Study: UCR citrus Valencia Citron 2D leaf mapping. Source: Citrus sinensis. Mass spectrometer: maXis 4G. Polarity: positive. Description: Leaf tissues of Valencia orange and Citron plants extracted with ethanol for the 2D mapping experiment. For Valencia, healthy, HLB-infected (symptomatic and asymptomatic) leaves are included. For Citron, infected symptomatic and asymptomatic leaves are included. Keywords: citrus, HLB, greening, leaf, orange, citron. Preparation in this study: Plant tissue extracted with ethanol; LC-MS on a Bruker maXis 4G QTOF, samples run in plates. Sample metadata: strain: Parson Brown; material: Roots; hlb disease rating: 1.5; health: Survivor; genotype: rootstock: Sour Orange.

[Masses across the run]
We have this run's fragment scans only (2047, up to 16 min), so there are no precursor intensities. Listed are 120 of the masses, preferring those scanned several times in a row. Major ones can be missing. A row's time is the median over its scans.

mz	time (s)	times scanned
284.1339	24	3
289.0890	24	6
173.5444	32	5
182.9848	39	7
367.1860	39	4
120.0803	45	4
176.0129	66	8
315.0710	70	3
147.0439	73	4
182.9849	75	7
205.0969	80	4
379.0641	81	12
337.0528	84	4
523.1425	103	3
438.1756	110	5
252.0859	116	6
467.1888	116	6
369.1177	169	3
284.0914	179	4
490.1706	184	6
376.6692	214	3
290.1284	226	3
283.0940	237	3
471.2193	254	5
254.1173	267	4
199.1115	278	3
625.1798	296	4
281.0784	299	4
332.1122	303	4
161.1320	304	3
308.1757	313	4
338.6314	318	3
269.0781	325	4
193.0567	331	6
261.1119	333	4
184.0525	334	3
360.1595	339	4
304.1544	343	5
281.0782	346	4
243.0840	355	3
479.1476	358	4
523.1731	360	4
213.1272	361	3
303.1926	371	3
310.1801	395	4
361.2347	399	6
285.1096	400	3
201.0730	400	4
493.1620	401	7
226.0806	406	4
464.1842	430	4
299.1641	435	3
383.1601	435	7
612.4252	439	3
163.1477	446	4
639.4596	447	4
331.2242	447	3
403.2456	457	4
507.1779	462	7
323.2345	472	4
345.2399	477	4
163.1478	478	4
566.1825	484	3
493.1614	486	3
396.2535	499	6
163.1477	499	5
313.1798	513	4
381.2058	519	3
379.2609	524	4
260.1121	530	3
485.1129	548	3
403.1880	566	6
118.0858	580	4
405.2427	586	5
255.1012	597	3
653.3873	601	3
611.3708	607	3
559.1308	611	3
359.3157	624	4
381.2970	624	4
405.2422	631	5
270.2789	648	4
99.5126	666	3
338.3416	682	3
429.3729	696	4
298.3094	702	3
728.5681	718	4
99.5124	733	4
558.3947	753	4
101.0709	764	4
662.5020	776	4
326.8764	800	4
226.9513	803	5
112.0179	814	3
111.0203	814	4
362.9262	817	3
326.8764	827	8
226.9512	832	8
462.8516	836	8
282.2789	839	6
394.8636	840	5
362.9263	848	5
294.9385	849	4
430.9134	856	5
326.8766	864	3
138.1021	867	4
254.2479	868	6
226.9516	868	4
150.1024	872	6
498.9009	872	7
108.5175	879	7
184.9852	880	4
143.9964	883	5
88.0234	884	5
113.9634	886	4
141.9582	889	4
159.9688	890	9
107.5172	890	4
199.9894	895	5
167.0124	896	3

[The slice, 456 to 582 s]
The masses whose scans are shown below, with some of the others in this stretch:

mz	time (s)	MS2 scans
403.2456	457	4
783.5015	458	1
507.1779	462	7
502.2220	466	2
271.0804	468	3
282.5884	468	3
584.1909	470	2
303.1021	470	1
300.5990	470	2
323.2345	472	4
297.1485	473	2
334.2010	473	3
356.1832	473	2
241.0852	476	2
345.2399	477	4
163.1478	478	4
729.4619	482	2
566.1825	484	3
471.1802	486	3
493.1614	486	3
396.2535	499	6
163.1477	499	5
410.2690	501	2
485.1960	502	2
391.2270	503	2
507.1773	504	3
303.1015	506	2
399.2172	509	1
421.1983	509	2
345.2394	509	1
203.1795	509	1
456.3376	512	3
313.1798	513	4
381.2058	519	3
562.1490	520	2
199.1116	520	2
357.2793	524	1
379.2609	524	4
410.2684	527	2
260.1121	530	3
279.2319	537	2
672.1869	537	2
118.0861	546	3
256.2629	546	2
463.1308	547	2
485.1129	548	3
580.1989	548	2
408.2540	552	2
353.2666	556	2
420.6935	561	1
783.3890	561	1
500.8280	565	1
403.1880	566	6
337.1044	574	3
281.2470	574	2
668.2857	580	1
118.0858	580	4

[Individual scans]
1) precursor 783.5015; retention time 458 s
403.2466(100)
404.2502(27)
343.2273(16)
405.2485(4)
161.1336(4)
Best ion formula, uncertain: C44H72NaO10+. (p = 0.85). Class: Prenol lipids.
Fragment ions:
- 343.2273 = C22H31O3+
- 403.2466 = C24H35O5+

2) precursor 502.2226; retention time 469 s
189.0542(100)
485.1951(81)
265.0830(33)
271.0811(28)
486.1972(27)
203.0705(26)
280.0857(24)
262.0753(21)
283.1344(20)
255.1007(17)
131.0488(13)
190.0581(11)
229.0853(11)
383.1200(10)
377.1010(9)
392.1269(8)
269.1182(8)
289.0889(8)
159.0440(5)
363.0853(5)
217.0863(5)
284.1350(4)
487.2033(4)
C30H32NO6+; most likely C30H28O6 as [M+NH4]+. No structure assigned. (p = 0.99). Class: Coumarins and derivatives.
Fragment ions:
- 131.0488 = C9H7O+
- 159.0440 = C10H7O2+
- 189.0542 = C11H9O3+
- 203.0705 = C12H11O3+
- 229.0853 = C14H13O3+
- 255.1007 = C16H15O3+
- 283.1344 = C21H17N+•
- 363.0853 = C21H15O6+
- 377.1010 = C22H17O6+
- 485.1951 = C30H29O6+ (NH3 lost)

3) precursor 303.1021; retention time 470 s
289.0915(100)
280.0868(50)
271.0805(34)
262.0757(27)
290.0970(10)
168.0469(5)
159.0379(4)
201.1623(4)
Reads as metal adduct ion. (p = 0.60)

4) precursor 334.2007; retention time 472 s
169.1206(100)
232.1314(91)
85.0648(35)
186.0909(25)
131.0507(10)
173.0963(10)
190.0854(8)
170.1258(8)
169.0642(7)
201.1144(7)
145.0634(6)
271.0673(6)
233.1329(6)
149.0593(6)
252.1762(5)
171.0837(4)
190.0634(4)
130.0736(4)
C19H28NO4+; most likely C19H27NO4 as [M+H]+. No structure assigned.

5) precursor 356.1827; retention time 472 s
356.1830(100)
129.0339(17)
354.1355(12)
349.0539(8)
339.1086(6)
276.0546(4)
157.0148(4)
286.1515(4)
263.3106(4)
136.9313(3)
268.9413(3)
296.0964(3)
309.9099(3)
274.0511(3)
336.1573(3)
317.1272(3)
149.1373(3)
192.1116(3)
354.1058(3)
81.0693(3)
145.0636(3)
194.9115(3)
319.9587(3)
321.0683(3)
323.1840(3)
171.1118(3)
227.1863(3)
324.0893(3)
Elutes with scan 4, and together they fit one molecule, C19H27NO4, as [M+H]+ there and [M+Na]+ here. The ion is then C19H27NNaO4+.

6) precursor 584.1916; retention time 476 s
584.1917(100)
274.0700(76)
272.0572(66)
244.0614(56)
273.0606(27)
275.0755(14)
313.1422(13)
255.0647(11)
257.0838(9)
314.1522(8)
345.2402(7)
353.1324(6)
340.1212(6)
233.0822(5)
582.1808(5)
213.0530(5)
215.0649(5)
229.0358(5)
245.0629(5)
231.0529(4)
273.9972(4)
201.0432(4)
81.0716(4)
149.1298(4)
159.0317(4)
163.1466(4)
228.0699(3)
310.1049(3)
Composition C33H30NO9+; not identified further. (p = 0.92).
Fragment ions:
- 213.0530 = C13H9O3+
- 228.0699 = C6H14NO8+
- 255.0647 = C15H11O4+
- 257.0838 = C18H11NO+•
- 274.0700 = C14H12NO5+
- 313.1422 = C19H21O4+
- 314.1522 = C22H20NO+
- 353.1324 = C28H17+
- 584.1917 = precursor

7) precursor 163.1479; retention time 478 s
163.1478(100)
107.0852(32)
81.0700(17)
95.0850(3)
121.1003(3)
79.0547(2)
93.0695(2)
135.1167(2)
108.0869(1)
Composition C12H19+; not identified further. (p = 1.00).
Fragment ions:
- 79.0547 = C6H7+ (C6H12 lost)
- 81.0700 = C6H9+ (C6H10 lost)
- 93.0695 = C7H9+ (C5H10 lost)
- 95.0850 = C7H11+ (C5H8 lost)
- 107.0852 = C8H11+ (C4H8 lost)
- 121.1003 = C9H13+ (C3H6 lost)
- 135.1167 = C10H15+ (C2H4 lost)
- 163.1478 = precursor

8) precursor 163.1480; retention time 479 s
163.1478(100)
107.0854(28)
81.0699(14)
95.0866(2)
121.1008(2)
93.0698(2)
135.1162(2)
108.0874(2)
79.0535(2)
Composition C12H19+; not identified further. (p = 1.00).
Fragment ions:
- 79.0535 = C6H7+ (C6H12 lost)
- 81.0699 = C6H9+ (C6H10 lost)
- 93.0698 = C7H9+ (C5H10 lost)
- 107.0854 = C8H11+ (C4H8 lost)
- 121.1008 = C9H13+ (C3H6 lost)
- 135.1162 = C10H15+ (C2H4 lost)
- 163.1478 = precursor

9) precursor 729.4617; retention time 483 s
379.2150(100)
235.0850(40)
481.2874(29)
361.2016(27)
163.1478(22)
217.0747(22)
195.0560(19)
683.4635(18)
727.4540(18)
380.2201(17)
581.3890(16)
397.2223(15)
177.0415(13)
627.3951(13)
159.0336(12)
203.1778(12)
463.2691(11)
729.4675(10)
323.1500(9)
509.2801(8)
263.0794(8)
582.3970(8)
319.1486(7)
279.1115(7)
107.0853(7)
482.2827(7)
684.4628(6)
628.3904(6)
Small ions: 163.1478 C12H19+, 107.0853 C8H11+.

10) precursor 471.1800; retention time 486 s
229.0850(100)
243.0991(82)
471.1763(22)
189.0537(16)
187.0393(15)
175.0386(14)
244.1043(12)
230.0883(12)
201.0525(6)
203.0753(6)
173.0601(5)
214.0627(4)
Best ion formula, uncertain: C29H27O6+. This ion alone may not settle the call. (p = 0.78).
Fragment ions:
- 173.0601 = C11H9O2+
- 175.0386 = C10H7O3+
- 187.0393 = C11H7O3+
- 189.0537 = C11H9O3+
- 229.0850 = C14H13O3+
- 471.1763 = precursor

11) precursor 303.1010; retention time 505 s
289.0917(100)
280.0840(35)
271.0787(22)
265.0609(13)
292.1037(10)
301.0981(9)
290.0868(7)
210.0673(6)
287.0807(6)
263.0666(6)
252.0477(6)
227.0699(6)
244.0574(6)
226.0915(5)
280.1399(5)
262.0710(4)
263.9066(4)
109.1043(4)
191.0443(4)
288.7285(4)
Best ion formula, uncertain: C20H15O3+. Some main peaks are unassigned, so the spectrum may be mixed.

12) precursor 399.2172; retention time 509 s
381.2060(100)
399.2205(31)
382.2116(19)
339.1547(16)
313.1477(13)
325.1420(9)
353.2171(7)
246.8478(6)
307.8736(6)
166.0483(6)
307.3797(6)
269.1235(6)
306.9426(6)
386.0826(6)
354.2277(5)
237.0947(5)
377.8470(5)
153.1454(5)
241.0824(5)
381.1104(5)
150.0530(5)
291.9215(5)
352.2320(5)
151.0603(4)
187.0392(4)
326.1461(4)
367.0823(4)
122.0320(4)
Best ion formula, uncertain: C24H31O5+. This scan alone may not settle the call. (p = 0.85).
Fragment ions:
- 151.0603 = C5H11O5+
- 187.0392 = C11H7O3+
- 325.1420 = C20H21O4+ (C4H10O lost)
- 381.2060 = C24H29O4+ (H2O lost)

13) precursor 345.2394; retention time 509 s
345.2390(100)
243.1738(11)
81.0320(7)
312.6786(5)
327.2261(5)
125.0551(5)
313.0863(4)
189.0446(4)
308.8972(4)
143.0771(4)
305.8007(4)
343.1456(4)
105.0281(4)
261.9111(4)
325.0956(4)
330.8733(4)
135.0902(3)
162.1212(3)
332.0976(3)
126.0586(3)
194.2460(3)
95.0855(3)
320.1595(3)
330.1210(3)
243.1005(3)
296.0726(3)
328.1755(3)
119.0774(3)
Small ions: 95.0855 C7H11+.

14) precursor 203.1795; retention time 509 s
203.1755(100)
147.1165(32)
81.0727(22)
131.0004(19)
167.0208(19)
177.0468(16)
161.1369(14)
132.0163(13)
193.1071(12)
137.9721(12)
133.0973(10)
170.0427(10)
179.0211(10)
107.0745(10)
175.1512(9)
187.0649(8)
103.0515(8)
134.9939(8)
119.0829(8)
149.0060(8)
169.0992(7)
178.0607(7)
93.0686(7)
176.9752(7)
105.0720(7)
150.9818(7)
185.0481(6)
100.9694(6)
Neutral losses: C4H8 to 147.1165. Small ions: 147.1165 C11H15+.

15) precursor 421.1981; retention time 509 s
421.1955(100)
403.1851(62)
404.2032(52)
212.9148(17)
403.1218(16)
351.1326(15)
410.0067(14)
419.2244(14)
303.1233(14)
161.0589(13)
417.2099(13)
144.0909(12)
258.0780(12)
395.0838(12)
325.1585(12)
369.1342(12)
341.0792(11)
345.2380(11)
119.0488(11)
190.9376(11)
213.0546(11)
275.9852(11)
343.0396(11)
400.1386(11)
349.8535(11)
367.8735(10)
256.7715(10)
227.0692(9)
Best ion formula, uncertain: C24H30NaO5+.

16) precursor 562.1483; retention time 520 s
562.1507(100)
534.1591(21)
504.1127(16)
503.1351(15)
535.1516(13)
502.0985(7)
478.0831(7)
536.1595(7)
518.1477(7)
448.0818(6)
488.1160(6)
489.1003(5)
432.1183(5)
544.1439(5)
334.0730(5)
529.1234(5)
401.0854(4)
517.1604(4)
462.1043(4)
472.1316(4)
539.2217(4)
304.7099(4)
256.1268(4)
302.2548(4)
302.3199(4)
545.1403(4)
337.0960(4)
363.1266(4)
Best ion formula, uncertain: C33H24NO8+. This scan alone may not settle the call.

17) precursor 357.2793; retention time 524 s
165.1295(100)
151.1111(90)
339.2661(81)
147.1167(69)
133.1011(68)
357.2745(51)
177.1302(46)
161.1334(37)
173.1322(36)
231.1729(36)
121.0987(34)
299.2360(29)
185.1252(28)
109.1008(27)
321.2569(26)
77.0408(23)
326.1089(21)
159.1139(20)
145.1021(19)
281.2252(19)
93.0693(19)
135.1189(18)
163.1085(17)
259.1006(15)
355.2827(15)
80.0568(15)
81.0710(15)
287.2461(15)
Neutral losses: 2 H2O to 321.2569. Small ions: 173.1322 C13H17+, 151.1111 C10H15O+, 147.1167 C11H15+, 133.1011 C10H13+, 109.1008 C8H13+, 93.0693 C7H9+.

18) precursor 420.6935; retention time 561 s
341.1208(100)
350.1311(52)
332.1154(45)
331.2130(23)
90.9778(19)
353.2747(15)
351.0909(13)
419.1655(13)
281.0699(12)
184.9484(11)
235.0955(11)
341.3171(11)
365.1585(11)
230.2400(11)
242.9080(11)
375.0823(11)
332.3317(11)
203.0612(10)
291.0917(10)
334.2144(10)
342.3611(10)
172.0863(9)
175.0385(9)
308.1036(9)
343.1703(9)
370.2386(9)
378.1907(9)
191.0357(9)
Small ions: 172.0863 C10H10N3+.

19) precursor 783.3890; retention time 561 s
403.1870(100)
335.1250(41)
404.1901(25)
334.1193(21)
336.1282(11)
Best ion formula, uncertain: C48H56NaO8+. (p = 0.86). Class: Coumarins and derivatives.
Fragment ions:
- 334.1193 = C21H18O4+•
- 335.1250 = C19H20NaO4+
- 403.1870 = C24H28NaO4+

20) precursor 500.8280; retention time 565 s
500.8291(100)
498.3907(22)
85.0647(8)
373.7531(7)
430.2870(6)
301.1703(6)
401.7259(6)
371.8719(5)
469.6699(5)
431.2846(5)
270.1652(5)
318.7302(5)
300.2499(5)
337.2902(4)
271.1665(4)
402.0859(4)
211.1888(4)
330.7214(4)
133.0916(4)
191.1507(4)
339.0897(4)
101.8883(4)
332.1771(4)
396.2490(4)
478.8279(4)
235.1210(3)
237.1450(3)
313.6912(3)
Small ions: 85.0647 C5H9O+.

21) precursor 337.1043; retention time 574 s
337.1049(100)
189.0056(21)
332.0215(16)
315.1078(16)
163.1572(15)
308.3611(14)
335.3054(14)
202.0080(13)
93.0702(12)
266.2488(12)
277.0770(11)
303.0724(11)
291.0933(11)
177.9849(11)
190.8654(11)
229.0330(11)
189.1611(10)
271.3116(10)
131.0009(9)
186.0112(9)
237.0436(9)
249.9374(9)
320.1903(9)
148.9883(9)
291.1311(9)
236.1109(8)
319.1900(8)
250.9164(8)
Small ions: 93.0702 C7H9+.

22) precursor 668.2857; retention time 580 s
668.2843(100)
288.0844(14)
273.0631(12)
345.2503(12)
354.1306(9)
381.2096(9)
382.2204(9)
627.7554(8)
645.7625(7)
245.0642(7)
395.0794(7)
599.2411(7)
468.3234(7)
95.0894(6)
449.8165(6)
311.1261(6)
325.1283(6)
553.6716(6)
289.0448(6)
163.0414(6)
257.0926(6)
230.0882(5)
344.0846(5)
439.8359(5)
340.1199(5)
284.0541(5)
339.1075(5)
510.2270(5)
Best ion formula, uncertain: C39H42NO9+. This scan alone may not settle the call.

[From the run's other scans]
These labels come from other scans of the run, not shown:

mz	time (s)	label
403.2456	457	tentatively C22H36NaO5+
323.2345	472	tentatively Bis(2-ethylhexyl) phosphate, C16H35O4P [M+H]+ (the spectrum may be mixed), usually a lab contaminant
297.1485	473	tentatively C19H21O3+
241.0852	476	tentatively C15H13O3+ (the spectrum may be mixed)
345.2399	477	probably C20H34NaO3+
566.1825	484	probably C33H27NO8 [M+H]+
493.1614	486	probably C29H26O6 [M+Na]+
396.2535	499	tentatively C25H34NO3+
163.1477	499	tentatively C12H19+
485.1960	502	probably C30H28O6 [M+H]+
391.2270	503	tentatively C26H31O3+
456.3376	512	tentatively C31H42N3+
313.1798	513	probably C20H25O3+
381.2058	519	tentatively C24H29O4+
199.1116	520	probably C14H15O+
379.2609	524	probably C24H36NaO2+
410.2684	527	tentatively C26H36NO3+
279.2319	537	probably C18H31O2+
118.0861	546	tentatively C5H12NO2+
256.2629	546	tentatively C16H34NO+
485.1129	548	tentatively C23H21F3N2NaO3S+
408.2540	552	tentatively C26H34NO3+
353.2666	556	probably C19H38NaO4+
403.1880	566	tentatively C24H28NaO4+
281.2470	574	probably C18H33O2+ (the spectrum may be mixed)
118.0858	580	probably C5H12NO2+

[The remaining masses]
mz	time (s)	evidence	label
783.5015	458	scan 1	tentatively C44H72NaO10+
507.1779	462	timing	probably [M+Na]+ of the molecule that gives 502.2220 (C30H28O6)
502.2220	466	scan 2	probably C30H28O6 [M+NH4]+
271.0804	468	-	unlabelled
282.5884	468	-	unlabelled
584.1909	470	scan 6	C33H30NO9+
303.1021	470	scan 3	probably a metal adduct ion
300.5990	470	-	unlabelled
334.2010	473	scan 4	probably C19H27NO4 [M+H]+
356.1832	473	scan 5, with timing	probably [M+Na]+ of the molecule that gives 334.2010 (C19H27NO4)
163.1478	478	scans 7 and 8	C12H19+
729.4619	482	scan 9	unlabelled
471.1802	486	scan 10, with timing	probably [M+H]+ of the molecule that gives 493.1614 (C29H26O6)
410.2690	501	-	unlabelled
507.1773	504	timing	probably [M+Na]+ of the molecule that gives 485.1960 (C30H28O6)
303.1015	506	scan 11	tentatively C20H15O3+ (the spectrum may be mixed)
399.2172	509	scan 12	tentatively C24H31O5+
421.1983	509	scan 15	tentatively C24H30NaO5+
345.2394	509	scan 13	unlabelled
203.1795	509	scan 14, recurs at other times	unlabelled (perhaps background, or a peak's tail)
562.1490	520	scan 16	tentatively C33H24NO8+
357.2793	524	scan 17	unlabelled
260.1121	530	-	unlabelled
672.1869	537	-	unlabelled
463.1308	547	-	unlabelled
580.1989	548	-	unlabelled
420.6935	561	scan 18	unlabelled
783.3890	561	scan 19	tentatively C48H56NaO8+
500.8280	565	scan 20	unlabelled
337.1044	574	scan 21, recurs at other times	unlabelled (perhaps background, or a peak's tail)
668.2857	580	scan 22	tentatively C39H42NO9+

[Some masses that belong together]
- At 466 s, 2 masses probably come from one molecule, C30H28O6: 502.2220 [M+NH4]+ and 507.1779 [M+Na]+.
- At 473 s, 2 masses probably come from one molecule, C19H27NO4: 334.2010 [M+H]+ and 356.1832 [M+Na]+.
- At 486 s, 2 masses probably come from one molecule, C29H26O6: 493.1614 [M+Na]+ and 471.1802 [M+H]+.
- At 502 s, 2 masses probably come from one molecule, C30H28O6: 485.1960 [M+H]+ and 507.1773 [M+Na]+.